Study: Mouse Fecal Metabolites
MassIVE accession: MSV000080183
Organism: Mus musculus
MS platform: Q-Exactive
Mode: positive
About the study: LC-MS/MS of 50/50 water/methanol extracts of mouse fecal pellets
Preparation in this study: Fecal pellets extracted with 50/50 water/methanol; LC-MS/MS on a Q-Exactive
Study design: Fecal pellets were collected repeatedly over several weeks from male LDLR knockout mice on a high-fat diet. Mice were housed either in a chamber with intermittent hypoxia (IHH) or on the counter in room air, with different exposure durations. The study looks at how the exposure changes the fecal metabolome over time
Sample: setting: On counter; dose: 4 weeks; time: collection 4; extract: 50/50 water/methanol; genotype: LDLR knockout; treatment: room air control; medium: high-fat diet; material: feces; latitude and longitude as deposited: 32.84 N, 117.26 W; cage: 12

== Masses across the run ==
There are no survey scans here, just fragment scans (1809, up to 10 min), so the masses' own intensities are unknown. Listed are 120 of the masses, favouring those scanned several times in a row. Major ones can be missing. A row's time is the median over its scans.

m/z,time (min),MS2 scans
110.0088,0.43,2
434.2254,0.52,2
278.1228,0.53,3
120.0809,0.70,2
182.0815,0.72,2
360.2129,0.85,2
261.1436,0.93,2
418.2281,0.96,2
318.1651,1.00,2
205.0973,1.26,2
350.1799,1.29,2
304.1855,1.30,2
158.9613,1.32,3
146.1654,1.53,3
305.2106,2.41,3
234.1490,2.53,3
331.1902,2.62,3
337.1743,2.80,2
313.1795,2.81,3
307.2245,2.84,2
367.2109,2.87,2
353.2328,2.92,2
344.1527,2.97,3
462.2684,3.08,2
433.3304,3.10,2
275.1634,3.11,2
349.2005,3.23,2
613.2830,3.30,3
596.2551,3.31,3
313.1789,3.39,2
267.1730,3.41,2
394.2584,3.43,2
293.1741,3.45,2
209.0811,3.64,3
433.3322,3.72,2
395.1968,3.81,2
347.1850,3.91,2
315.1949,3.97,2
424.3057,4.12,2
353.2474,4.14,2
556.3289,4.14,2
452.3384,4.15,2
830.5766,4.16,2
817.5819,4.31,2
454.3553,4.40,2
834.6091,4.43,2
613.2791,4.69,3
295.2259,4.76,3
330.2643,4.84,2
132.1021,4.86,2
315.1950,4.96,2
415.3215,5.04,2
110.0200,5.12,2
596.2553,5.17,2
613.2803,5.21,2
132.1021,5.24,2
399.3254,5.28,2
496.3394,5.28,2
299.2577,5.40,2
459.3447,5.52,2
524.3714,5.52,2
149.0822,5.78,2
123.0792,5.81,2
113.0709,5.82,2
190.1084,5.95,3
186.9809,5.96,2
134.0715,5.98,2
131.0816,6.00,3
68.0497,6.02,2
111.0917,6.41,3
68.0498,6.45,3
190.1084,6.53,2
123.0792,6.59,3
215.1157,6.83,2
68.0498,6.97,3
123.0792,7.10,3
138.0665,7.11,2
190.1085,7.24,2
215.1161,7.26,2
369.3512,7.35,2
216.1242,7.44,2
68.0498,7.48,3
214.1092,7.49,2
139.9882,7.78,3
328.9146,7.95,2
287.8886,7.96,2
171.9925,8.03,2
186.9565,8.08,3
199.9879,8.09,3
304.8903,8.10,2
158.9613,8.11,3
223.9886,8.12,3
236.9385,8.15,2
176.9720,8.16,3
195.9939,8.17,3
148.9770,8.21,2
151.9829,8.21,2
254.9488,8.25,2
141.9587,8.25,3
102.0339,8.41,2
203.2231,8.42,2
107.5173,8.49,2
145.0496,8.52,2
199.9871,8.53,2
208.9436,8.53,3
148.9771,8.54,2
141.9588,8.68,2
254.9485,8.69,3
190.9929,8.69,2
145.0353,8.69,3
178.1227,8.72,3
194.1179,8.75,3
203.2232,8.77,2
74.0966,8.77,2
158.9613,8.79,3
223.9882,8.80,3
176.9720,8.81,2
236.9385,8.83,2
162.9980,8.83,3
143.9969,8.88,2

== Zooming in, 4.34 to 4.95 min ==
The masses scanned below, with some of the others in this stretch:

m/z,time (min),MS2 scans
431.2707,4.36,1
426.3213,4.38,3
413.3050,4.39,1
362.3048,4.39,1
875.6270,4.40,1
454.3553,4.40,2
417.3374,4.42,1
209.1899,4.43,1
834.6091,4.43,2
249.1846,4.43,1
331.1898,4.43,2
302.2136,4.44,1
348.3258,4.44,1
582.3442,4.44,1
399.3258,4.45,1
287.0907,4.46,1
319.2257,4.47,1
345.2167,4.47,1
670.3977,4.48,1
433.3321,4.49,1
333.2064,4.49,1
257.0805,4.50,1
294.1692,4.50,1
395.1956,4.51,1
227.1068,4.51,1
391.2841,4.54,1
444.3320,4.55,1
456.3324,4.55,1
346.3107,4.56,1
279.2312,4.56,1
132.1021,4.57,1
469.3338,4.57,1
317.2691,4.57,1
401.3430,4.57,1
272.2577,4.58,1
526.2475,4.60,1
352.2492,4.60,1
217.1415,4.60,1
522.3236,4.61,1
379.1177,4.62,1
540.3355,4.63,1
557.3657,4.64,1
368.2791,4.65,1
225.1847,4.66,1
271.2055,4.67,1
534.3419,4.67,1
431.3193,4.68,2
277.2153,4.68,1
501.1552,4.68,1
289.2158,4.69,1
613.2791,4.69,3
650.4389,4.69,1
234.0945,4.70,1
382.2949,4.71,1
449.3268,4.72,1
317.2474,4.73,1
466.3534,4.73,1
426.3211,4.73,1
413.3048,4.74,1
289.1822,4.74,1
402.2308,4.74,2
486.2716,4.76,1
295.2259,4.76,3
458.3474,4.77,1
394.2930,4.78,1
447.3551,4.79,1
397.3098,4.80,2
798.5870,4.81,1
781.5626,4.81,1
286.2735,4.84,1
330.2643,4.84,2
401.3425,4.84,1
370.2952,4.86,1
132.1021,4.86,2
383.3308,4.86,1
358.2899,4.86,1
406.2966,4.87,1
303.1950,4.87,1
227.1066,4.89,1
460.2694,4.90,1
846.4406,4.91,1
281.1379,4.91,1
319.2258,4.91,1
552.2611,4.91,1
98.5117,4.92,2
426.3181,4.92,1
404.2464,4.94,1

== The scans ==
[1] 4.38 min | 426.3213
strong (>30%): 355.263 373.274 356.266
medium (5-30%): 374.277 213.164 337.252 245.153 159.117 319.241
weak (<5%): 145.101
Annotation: Putatively cholic acid (C24H40O5, [M+NH4]+): CC(CCC(=O)O)C1CCC2C3C(O)CC4CC(O)CCC4(C)C3CC(O)C12C.
Peak assignments:
- 373.274 C24H37O3+ (loss of 2 H2O + NH3)
- 355.263 C24H35O2+
- 337.252 C24H33O+
- 213.164 C16H21+
- 159.117 C12H15+
- 145.101 C11H13+

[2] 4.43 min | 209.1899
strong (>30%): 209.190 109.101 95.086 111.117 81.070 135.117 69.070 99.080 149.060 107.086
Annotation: Composition C14H25O+; not identified further. Estimated probability 1.00. Likely class: Fatty Acyls.
Peak assignments:
- 209.190 C14H25O+ precursor
- 135.117 C10H15+ (loss of C4H10O)
- 111.117 C8H15+ (loss of C6H10O)
- 109.101 C8H13+
- 107.086 C8H11+
- 99.080 C6H11O+
- 95.086 C7H11+
- 81.070 C6H9+
- 69.070 C5H9+

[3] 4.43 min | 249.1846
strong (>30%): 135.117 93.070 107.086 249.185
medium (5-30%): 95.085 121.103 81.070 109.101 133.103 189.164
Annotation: Composition C16H25O2+; not identified further. Estimated probability 1.00.
Peak assignments:
- 249.185 C16H25O2+ precursor
- 189.164 C14H21+ (loss of C2H4O2)
- 135.117 C10H15+
- 109.101 C8H13+
- 107.086 C8H11+
- 95.085 C7H11+
- 93.070 C7H9+
- 81.070 C6H9+

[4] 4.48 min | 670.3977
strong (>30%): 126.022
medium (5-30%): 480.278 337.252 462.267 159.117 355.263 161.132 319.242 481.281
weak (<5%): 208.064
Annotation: Ion formula probably C35H60NO9S+. Estimated probability 0.72.
Peak assignments:
- 480.278 C26H42NO5S+
- 355.263 C24H35O2+
- 337.252 C24H33O+
- 319.242 C24H31+
- 208.064 C7H14NO4S+
- 161.132 C12H17+
- 159.117 C12H15+
- 126.022 C2H8NO3S+

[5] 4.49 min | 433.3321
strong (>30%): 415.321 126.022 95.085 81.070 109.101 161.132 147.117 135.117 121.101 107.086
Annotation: Composition C27H45O4+; not identified further. Estimated probability 1.00. Likely class: Steroids and steroid derivatives.
Candidates, with the chance of each:
- Calcitetrol, C=C1C(=CC=C2CCCC3(C)C2CCC3C(C)CCC(O)C(C)(C)O)CC(O)CC1O as [M+H]+, p=0.12
- CC(C)(CCCC(C)(OO)C1CCC2C3CC=C4CC(O)CCC4(C)C3CCC21C)OO as [M+H-H2O]+, p=0.04
- other, p=0.84
Peak assignments:
- 415.321 C27H43O3+ (loss of H2O)
- 161.132 C12H17+
- 147.117 C11H15+
- 135.117 C10H15+
- 109.101 C8H13+
- 107.086 C8H11+
- 95.085 C7H11+
- 81.070 C6H9+

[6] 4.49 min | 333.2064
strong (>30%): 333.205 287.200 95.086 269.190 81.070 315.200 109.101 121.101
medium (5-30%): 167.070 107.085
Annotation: Composition C20H29O4+; not identified further. Estimated probability 1.00.
Peak assignments:
- 333.205 C20H29O4+ precursor
- 287.200 C19H27O2+ (loss of CH2O2)
- 269.190 C19H25O+ (loss of CH2O2 + H2O)
- 167.070 C9H11O3+
- 109.101 C8H13+
- 107.085 C8H11+
- 95.086 C7H11+
- 81.070 C6H9+

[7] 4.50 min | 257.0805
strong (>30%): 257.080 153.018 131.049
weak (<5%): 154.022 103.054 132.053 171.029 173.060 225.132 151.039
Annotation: Neutral formula C15H12O4 ([M+H]+); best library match Pinocembrin, SMILES O=C1CC(c2ccccc2)Oc2cc(O)cc(O)c21. Regioisomers cannot be ruled out by MS2. Class: Phenylpropanoids and polyketides > Flavonoids.
Peak assignments:
- 257.080 C15H13O4+ precursor
- 173.060 C11H9O2+ (loss of C4H4O2)
- 153.018 C7H5O4+
- 151.039 C8H7O3+
- 131.049 C9H7O+
- 103.054 C8H7+

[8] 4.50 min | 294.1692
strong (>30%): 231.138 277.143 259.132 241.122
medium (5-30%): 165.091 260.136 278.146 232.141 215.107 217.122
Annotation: Ion C16H24NO4+, likely [M+NH4]+ of C16H20O4; structure open. Estimated probability 0.97.
Candidates for C16H20O4 [M+NH4]+, with the chance of each:
- CC1=C(C)C(=O)C(CCC2(C)CCC(=O)O2)=C(C)C1=O, p=0.26
- other, p=0.74
Peak assignments:
- 277.143 C16H21O4+ (loss of NH3)
- 259.132 C16H19O3+ (loss of H2O + NH3)
- 241.122 C16H17O2+ (loss of 2 H2O + NH3)
- 231.138 C15H19O2+ (loss of CH5NO2)
- 217.122 C14H17O2+ (loss of C2H7NO2)
- 215.107 C14H15O2+
- 165.091 C10H13O2+

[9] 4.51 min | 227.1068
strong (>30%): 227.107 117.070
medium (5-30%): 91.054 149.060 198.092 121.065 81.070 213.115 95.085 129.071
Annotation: Composition C15H15O2+; not identified further. Estimated probability 1.00.
Candidates for C15H14O2 [M+H]+, with the chance of each:
- Pinosylvin methyl ether, COc1cc(O)cc(C=Cc2ccccc2)c1, p=0.19
- other, p=0.81
Peak assignments:
- 227.107 C15H15O2+ precursor
- 149.060 C9H9O2+ (loss of C6H6)
- 121.065 C8H9O+
- 117.070 C9H9+
- 95.085 C7H11+
- 91.054 C7H7+
- 81.070 C6H9+

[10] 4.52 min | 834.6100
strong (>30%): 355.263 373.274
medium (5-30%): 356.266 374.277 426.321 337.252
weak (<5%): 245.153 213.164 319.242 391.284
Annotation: Appears at about the same time as scan 1, and the two masses fit one molecule, C24H40O5, as [M+NH4]+ there and [2M+NH4]+ here. That would make the ion C48H84NO10+.
Peak assignments:
- 426.321 C24H44NO5+
- 373.274 C24H37O3+
- 355.263 C24H35O2+
- 337.252 C24H33O+
- 319.242 C24H31+
- 245.153 C16H21O2+
- 213.164 C16H21+

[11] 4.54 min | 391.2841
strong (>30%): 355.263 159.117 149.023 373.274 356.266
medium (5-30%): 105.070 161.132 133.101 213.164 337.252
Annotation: Composition C24H39O4+; not identified further. Estimated probability 1.00. Likely class: Steroids and steroid derivatives.
Peak assignments:
- 373.274 C24H37O3+ (loss of H2O)
- 355.263 C24H35O2+ (loss of 2 H2O)
- 337.252 C24H33O+ (loss of 3 H2O)
- 213.164 C16H21+
- 161.132 C12H17+
- 159.117 C12H15+
- 149.023 C8H5O3+
- 133.101 C10H13+
- 105.070 C8H9+

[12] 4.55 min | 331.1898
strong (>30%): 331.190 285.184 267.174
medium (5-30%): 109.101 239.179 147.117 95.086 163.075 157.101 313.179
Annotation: Ion C20H27O4+, likely [M+H]+ of C20H26O4; structure open. Estimated probability 0.70.
Candidates for C20H26O4 [M+H]+, with the chance of each:
- CC(C(=O)O)c1ccc2c(c1)CCC1C(C)(C(=O)O)CCCC21C, p=0.23
- 15-Hydroxy-7-oxodehydroabietic acid, CC(C)(O)c1ccc2c(c1)C(=O)CC1C(C)(C(=O)O)CCCC21C, p=0.05
- other, p=0.72
Peak assignments:
- 331.190 C20H27O4+ precursor
- 313.179 C20H25O3+ (loss of H2O)
- 285.184 C19H25O2+ (loss of CH2O2)
- 267.174 C19H23O+ (loss of CH2O2 + H2O)
- 239.179 C18H23+ (loss of C2H4O4)
- 163.075 C10H11O2+
- 157.101 C12H13+
- 147.117 C11H15+
- 109.101 C8H13+
- 95.086 C7H11+

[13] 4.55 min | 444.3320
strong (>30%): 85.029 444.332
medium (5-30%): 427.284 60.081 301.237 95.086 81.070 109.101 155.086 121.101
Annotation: Fragments are those of a acylcarnitine. Mass fits CAR 17:1;O2, C24H45NO6, as [M+H]+.
Peak assignments:
- 444.332 C24H46NO6+ precursor
- 301.237 C17H33O4+
- 155.086 C12H11+
- 109.101 C8H13+
- 95.086 C7H11+
- 85.029 C4H5O2+
- 81.070 C6H9+
- 60.081 C3H10N+

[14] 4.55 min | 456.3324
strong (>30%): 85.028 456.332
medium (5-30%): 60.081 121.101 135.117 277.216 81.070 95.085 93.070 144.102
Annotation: Fragments are those of a acylcarnitine. Mass fits CAR 18:2;O2, C25H45NO6, as [M+H]+.
Peak assignments:
- 456.332 C25H46NO6+ precursor
- 277.216 C18H29O2+
- 144.102 C7H14NO2+
- 135.117 C10H15+
- 95.085 C7H11+
- 93.070 C7H9+
- 85.028 C4H5O2+
- 81.070 C6H9+
- 60.081 C3H10N+

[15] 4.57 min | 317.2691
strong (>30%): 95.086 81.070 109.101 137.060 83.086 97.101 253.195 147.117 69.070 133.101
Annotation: Ion C18H37O4+, likely [M+H]+ of C18H36O4; structure open. Estimated probability 0.98. Likely class: Fatty Acyls.
Peak assignments:
- 147.117 C11H15+
- 133.101 C10H13+
- 109.101 C8H13+
- 97.101 C7H13+
- 95.086 C7H11+
- 83.086 C6H11+
- 81.070 C6H9+
- 69.070 C5H9+

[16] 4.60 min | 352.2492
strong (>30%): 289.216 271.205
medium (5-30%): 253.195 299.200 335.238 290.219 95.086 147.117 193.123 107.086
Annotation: Ion C20H34NO4+, likely [M+NH4]+ of C20H30O4; structure open. Estimated probability 0.96.
Peak assignments:
- 299.200 C20H27O2+ (loss of 2 H2O + NH3)
- 289.216 C19H29O2+ (loss of CH5NO2)
- 271.205 C19H27O+
- 253.195 C19H25+
- 193.123 C12H17O2+
- 147.117 C11H15+
- 107.086 C8H11+
- 95.086 C7H11+

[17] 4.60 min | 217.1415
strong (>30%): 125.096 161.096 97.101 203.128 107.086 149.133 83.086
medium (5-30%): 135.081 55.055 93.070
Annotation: Ion C11H21O4+, likely [M+H]+ of C11H20O4; structure open. Estimated probability 0.94.
Candidates for C11H20O4 [M+H]+, with the chance of each:
- Dimethyl azelate, COC(=O)CCCCCCCC(=O)OC, p=0.16
- azelaic acid monoethyl ester, CCOC(=O)CCCCCCCC(=O)O, p=0.07
- 10-Methoxy-10-oxodecanoic acid, COC(=O)CCCCCCCCC(=O)O, p=0.06
- other, p=0.71
Peak assignments:
- 203.128 C10H19O4+ (loss of CH2)
- 135.081 C9H11O+
- 125.096 C8H13O+ (loss of C3H8O3)
- 107.086 C8H11+
- 97.101 C7H13+
- 93.070 C7H9+
- 83.086 C6H11+
- 55.055 C4H7+

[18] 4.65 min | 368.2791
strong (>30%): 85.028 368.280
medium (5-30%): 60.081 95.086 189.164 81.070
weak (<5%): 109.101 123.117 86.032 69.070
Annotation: Lipid: CAR 14:2 (C21H37NO4, [M+H]+).
Peak assignments:
- 368.280 C21H38NO4+ precursor
- 189.164 C14H21+
- 123.117 C9H15+
- 109.101 C8H13+
- 95.086 C7H11+
- 85.028 C4H5O2+
- 81.070 C6H9+
- 60.081 C3H10N+

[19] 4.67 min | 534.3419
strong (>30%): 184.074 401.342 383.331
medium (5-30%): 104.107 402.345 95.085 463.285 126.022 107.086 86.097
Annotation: By mass alone: 107.086 C8H11+, 104.107 C5H14NO+, 95.085 C7H11+, 86.097 C5H12N+. Formula: undetermined. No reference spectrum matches.

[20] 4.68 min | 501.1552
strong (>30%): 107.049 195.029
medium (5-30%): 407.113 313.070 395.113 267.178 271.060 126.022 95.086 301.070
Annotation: Ion C29H25O8+, likely [M+H]+ of C29H24O8; structure open. Estimated probability 0.89.
Candidates for C29H24O8 [M+H]+, with the chance of each:
- gericudranin D, O=C1c2c(O)c(Cc3ccc(O)cc3)c(O)c(Cc3ccc(O)cc3)c2OC(c2ccc(O)cc2)C1O, p=0.32
- other, p=0.68
Peak assignments:
- 407.113 C23H19O7+ (loss of C6H6O)
- 395.113 C22H19O7+
- 313.070 C17H13O6+
- 301.070 C16H13O6+
- 271.060 C15H11O5+
- 195.029 C9H7O5+
- 107.049 C7H7O+
- 95.086 C7H11+

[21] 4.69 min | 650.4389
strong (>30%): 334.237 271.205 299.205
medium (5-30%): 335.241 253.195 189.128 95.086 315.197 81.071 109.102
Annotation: By mass alone: 95.086 C7H11+, 81.071 C6H9+. Formula: undetermined. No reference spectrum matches.

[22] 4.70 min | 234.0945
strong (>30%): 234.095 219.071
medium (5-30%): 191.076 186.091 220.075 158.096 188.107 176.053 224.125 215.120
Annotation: Ion C13H16NOS+, likely [M+H]+ of C13H15NOS; structure open. Estimated probability 0.78.
Candidates for C13H15NOS [M+H]+, with the chance of each:
- 3-ethyl-6-methoxy-2-methyl-1H-quinoline-4-thione, CCc1c(C)[nH]c2ccc(OC)cc2c1=S, p=0.10
- 4-(3,4-dimethylthiophen-2-yl)-2-methoxy-3-methylpyridine, COc1nccc(-c2scc(C)c2C)c1C, p=0.05
- other, p=0.85
Peak assignments:
- 234.095 C13H16NOS+ precursor
- 219.071 C12H13NOS+•
- 191.076 C11H13NS+•
- 188.107 C12H14NO+ (loss of CH2S)
- 186.091 C12H12NO+ (loss of CH4S)
- 176.053 C10H10NS+ (loss of C3H6O)
- 158.096 C11H12N+ (loss of C2H4OS)

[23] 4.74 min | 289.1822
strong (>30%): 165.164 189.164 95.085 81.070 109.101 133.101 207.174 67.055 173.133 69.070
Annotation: By mass alone: 165.164 C12H21+, 133.101 C10H13+, 109.101 C8H13+, 95.085 C7H11+, 81.070 C6H9+, 69.070 C5H9+, 67.055 C5H7+. Formula candidates: C15H29O3S+ 0.34. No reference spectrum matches.

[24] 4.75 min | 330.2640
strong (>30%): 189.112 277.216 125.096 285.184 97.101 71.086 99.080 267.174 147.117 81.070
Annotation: Ion C18H36NO4+, likely [M+NH4]+ of C18H32O4; structure open. Estimated probability 0.89.
Peak assignments:
- 277.216 C18H29O2+ (loss of 2 H2O + NH3)
- 189.112 C9H17O4+
- 147.117 C11H15+
- 125.096 C8H13O+
- 99.080 C6H11O+
- 97.101 C7H13+
- 81.070 C6H9+
- 71.086 C5H11+

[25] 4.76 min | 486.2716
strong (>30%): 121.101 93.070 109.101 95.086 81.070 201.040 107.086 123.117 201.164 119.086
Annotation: By mass alone: 123.117 C9H15+, 119.086 C9H11+, 109.101 C8H13+, 107.086 C8H11+, 95.086 C7H11+, 93.070 C7H9+, 81.070 C6H9+. Formula candidates: C24H40NO9+ 0.25. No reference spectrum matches.

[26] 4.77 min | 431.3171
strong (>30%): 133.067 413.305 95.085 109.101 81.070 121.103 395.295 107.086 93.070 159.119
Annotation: Composition C27H43O4+; not identified further. Estimated probability 0.99.
Peak assignments:
- 413.305 C27H41O3+ (loss of H2O)
- 395.295 C27H39O2+ (loss of 2 H2O)
- 109.101 C8H13+
- 107.086 C8H11+
- 95.085 C7H11+
- 93.070 C7H9+
- 81.070 C6H9+

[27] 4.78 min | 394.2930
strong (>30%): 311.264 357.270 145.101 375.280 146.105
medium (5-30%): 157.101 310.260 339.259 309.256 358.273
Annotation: Ion formula probably C23H40NO4+. This scan alone may not settle the call.

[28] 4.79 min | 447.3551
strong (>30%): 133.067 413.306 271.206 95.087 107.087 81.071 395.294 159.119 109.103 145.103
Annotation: By mass alone: 95.087 C7H11+, 81.071 C6H9+. Formula: undetermined. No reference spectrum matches.

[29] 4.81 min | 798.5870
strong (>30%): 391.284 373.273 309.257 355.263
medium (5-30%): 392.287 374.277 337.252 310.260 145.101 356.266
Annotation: Likely 12-Ketolithocholic acid, CC(CCC(=O)O)C1CCC2C3CCC4CC(O)CCC4(C)C3CC(=O)C12C or a close isomer (C24H38O4, [2M+NH4]+). Estimated probability 0.75. Likely class: Steroids and steroid derivatives. Another ion of the same compound would help confirm this.
Peak assignments:
- 391.284 C24H39O4+
- 373.273 C24H37O3+
- 355.263 C24H35O2+
- 337.252 C24H33O+
- 309.257 C23H33+
- 145.101 C11H13+

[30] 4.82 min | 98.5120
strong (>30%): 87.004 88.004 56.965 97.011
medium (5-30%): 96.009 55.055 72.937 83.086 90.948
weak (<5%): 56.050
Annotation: Formula: undetermined. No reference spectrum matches.

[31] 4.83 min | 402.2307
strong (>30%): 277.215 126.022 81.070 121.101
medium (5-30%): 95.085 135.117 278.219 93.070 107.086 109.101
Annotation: A weak lead: FA 18:3;O amide of taurine, C20H35NO5S, [M+H]+. Estimated probability 0.61.
Peak assignments:
- 277.215 C18H29O2+
- 135.117 C10H15+
- 126.022 C2H8NO3S+
- 109.101 C8H13+
- 107.086 C8H11+
- 95.085 C7H11+
- 93.070 C7H9+
- 81.070 C6H9+

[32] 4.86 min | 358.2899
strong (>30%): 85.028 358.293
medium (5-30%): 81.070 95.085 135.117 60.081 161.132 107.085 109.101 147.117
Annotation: By mass alone: 147.117 C11H15+, 135.117 C10H15+, 109.101 C8H13+, 107.085 C8H11+, 95.085 C7H11+, 85.028 C4H5O2+, 81.070 C6H9+, 60.081 C3H10N+. Formula: undetermined. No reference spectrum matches.

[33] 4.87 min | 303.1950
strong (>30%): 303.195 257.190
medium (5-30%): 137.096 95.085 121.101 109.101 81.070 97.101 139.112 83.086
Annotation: Composition C19H27O3+; not identified further. Estimated probability 1.00.
Peak assignments:
- 303.195 C19H27O3+ precursor
- 257.190 C18H25O+ (loss of CH2O2)
- 139.112 C9H15O+
- 137.096 C9H13O+
- 109.101 C8H13+
- 97.101 C7H13+
- 95.085 C7H11+
- 83.086 C6H11+
- 81.070 C6H9+

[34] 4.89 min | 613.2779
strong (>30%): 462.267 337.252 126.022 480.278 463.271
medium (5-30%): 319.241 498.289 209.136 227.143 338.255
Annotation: [M+NH4]+ of C26H45NO10S2; a weak lead is 3-Sulfocholyltaurine, CC(CCC(=O)NCCS(=O)(=O)O)C1CCC2C3C(O)CC4CC(OS(=O)(=O)O)CCC4(C)C3CC(O)C12C or something close to it. Estimated probability 0.52. Likely class: Steroids and steroid derivatives.
Candidates for C26H45NO10S2 [M+NH4]+, with the chance of each:
- 3-Sulfocholyltaurine, CC(CCC(=O)NCCS(=O)(=O)O)C1CCC2C3C(O)CC4CC(OS(=O)(=O)O)CCC4(C)C3CC(O)C12C, p=0.28
- CC(CCC(=O)NCCS(=O)(=O)O)C1CCC2C3C(OS(=O)(=O)O)CC4CC(O)CCC4(C)C3CC(O)C12C, p=0.14
- CC(CCC(=O)NCCS(=O)(=O)O)C1CCC2C3C(O)CC4CC(O)CCC4(C)C3CC(OS(=O)(=O)O)C12C (in silico), p=0.03
- other, p=0.55
Peak assignments:
- 498.289 C23H48NO6S2+
- 227.143 C16H19O+
- 209.136 C13H21S+
- 126.022 C2H8NO3S+

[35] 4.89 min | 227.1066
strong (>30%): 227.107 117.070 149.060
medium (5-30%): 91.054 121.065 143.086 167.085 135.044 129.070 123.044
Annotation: [M+H]+ of C15H14O2; best candidate, uncertain: Pinosylvin methyl ether, COc1cc(O)cc(C=Cc2ccccc2)c1. Estimated probability 0.65.
Candidates for C15H14O2 [M+H]+, with the chance of each:
- Pinosylvin methyl ether, COc1cc(O)cc(C=Cc2ccccc2)c1, p=0.65
- C=C1C(OC)=CC(=O)C1C=Cc1ccccc1, p=0.04
- 5-methoxy-2-[(E)-2-phenylethenyl]phenol, COc1ccc(C=Cc2ccccc2)c(O)c1, p=0.03
- other, p=0.28
Peak assignments:
- 227.107 C15H15O2+ precursor
- 167.085 C13H11+ (loss of C2H4O2)
- 149.060 C9H9O2+ (loss of C6H6)
- 143.086 C11H11+ (loss of C4H4O2)
- 135.044 C8H7O2+ (loss of C7H8)
- 129.070 C10H9+ (loss of C5H6O2)
- 123.044 C7H7O2+
- 121.065 C8H9O+
- 117.070 C9H9+
- 91.054 C7H7+

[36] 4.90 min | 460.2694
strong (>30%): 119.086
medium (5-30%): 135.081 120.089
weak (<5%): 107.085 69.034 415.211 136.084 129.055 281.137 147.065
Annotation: By mass alone: 119.086 C9H11+. Formula: undetermined. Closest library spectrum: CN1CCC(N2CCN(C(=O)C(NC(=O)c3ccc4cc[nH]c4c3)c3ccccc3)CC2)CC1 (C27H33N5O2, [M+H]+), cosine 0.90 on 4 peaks; too weak to name it.

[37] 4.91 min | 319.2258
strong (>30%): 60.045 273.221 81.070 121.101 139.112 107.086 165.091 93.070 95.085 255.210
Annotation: Composition C20H31O3+; not identified further. Estimated probability 1.00.
Candidates, with the chance of each:
- Isosteviol, CC12CCC3C(CCC4C(C)(C(=O)O)CCCC34C)(CC1=O)C2 as [M+H]+, p=0.11
- Steviol, C=C1CC23CCC4C(C)(C(=O)O)CCCC4(C)C2CCC1(O)C3 as [M+H]+, p=0.10
- C=C1CCC2C(C)(C(=O)O)CCCC2(C)C1CCC(=CCO)CO as [M+H-H2O]+, p=0.09
- C=C1CCC2C(C)(C(=O)O)CCCC2(C)C1CCC1=CCOC1 as [M+H]+, p=0.04
- CC1(C=CO)CCC2C(=CCC3C(C)(C(=O)O)CCCC23C)C1 as [M+H]+, p=0.03
- other, p=0.63
Peak assignments:
- 273.221 C19H29O+ (loss of CH2O2)
- 255.210 C19H27+ (loss of CH2O2 + H2O)
- 165.091 C10H13O2+
- 139.112 C9H15O+
- 107.086 C8H11+
- 95.085 C7H11+
- 93.070 C7H9+
- 81.070 C6H9+

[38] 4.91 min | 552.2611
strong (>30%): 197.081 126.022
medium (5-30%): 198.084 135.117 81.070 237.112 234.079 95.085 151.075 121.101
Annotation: Ion formula probably C24H42NO13+. The call may need more than this one scan. Estimated probability 0.58.
Peak assignments:
- 237.112 C13H17O4+
- 197.081 C10H13O4+
- 151.075 C9H11O2+
- 135.117 C10H15+
- 95.085 C7H11+
- 81.070 C6H9+

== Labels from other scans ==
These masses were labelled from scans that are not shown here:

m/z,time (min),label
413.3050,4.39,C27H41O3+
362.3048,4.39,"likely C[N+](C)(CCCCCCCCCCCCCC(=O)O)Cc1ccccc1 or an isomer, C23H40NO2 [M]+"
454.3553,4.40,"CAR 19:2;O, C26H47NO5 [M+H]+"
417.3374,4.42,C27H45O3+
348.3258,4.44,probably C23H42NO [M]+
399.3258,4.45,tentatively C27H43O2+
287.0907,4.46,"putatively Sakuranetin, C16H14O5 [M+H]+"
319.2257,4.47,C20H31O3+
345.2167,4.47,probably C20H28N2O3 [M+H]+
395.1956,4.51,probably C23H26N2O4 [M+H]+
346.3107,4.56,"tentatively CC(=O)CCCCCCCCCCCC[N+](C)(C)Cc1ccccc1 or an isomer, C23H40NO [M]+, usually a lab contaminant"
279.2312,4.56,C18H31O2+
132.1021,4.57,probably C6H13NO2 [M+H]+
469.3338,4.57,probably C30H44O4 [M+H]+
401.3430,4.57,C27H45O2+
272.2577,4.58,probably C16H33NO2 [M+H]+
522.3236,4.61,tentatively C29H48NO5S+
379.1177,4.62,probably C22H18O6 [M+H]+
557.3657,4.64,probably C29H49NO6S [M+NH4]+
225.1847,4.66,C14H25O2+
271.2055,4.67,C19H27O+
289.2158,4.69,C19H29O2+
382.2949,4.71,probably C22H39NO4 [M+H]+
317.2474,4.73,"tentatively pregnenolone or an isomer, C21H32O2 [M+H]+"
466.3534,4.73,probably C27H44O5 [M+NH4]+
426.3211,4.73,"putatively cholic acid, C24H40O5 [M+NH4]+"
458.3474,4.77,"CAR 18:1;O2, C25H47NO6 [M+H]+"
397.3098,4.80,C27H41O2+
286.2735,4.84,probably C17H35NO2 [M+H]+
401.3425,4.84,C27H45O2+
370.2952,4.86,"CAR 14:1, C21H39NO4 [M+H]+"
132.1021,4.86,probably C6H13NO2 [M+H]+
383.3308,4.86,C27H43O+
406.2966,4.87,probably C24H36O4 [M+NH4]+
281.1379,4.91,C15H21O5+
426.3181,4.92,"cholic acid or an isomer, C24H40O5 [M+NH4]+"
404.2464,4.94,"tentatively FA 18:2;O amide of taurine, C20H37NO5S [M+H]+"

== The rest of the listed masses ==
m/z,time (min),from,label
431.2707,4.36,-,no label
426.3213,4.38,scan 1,"putatively cholic acid, C24H40O5 [M+NH4]+"
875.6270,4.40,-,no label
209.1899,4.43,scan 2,C14H25O+
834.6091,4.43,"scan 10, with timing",probably [2M+NH4]+ of the molecule that gives 426.3213 (putatively cholic acid)
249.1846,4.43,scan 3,C16H25O2+
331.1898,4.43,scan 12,probably C20H26O4 [M+H]+
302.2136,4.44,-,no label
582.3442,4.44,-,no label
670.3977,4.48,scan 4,tentatively C35H60NO9S+
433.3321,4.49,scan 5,C27H45O4+
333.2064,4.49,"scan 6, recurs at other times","C20H29O4+ (perhaps background, or a peak's tail)"
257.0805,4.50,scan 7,"putatively Pinocembrin, C15H12O4 [M+H]+"
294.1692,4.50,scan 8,probably C16H20O4 [M+NH4]+
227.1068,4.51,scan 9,C15H15O2+
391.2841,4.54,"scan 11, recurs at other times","C24H39O4+ (perhaps background, or a peak's tail)"
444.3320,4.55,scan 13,"CAR 17:1;O2, C24H45NO6 [M+H]+"
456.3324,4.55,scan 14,"CAR 18:2;O2, C25H45NO6 [M+H]+"
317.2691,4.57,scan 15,probably C18H36O4 [M+H]+
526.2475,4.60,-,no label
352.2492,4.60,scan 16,probably C20H30O4 [M+NH4]+
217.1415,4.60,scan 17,probably C11H20O4 [M+H]+
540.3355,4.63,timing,probably [M+H]+ of the molecule that gives 557.3657 (C29H49NO6S)
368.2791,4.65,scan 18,"CAR 14:2, C21H37NO4 [M+H]+"
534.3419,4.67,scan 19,no label
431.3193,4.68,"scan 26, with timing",probably [M+H-H2O]+ of the molecule that gives 466.3534 (C27H44O5)
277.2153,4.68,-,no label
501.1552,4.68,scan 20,probably C29H24O8 [M+H]+
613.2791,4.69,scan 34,"tentatively 3-Sulfocholyltaurine or an isomer, C26H45NO10S2 [M+NH4]+"
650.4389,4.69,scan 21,no label
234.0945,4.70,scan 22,probably C13H15NOS [M+H]+
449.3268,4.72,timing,probably [M+H]+ of the molecule that gives 466.3534 (C27H44O5)
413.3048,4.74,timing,probably [M+H-2H2O]+ of the molecule that gives 466.3534 (C27H44O5)
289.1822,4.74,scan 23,no label
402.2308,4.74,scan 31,"tentatively FA 18:3;O amide of taurine, C20H35NO5S [M+H]+"
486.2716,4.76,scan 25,no label
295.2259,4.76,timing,probably [M+H-H2O]+ of the molecule that gives 330.2643 (C18H32O4)
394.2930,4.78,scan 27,tentatively C23H40NO4+
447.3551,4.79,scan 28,no label
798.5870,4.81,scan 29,"likely 12-Ketolithocholic acid or an isomer, C24H38O4 [2M+NH4]+"
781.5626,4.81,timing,probably [2M+H]+ of the molecule that gives 798.5870 (likely 12-Ketolithocholic acid or an isomer)
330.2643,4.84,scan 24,probably C18H32O4 [M+NH4]+
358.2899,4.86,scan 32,no label
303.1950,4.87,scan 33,C19H27O3+
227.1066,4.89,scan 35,"tentatively Pinosylvin methyl ether, C15H14O2 [M+H]+"
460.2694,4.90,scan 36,no label
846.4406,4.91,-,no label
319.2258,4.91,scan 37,C20H31O3+
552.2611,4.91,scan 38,tentatively C24H42NO13+
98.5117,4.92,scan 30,no label

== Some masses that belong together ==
- At 4.38 min, 2 masses probably come from one molecule, putatively cholic acid (C24H40O5): 426.3213 [M+NH4]+ and 834.6091 [2M+NH4]+.
- At 4.64 min, 2 masses probably come from one molecule, C29H49NO6S: 557.3657 [M+NH4]+ and 540.3355 [M+H]+.
- At 4.73 min, 4 masses probably come from one molecule, C27H44O5: 466.3534 [M+NH4]+, 449.3268 [M+H]+, 431.3193 [M+H-H2O]+ and 413.3048 [M+H-2H2O]+.
- At 4.81 min, 2 masses probably come from one molecule, likely 12-Ketolithocholic acid or an isomer (C24H38O4): 798.5870 [2M+NH4]+ and 781.5626 [2M+H]+.
- At 4.84 min, 2 masses probably come from one molecule, C18H32O4: 330.2643 [M+NH4]+ and 295.2259 [M+H-H2O]+.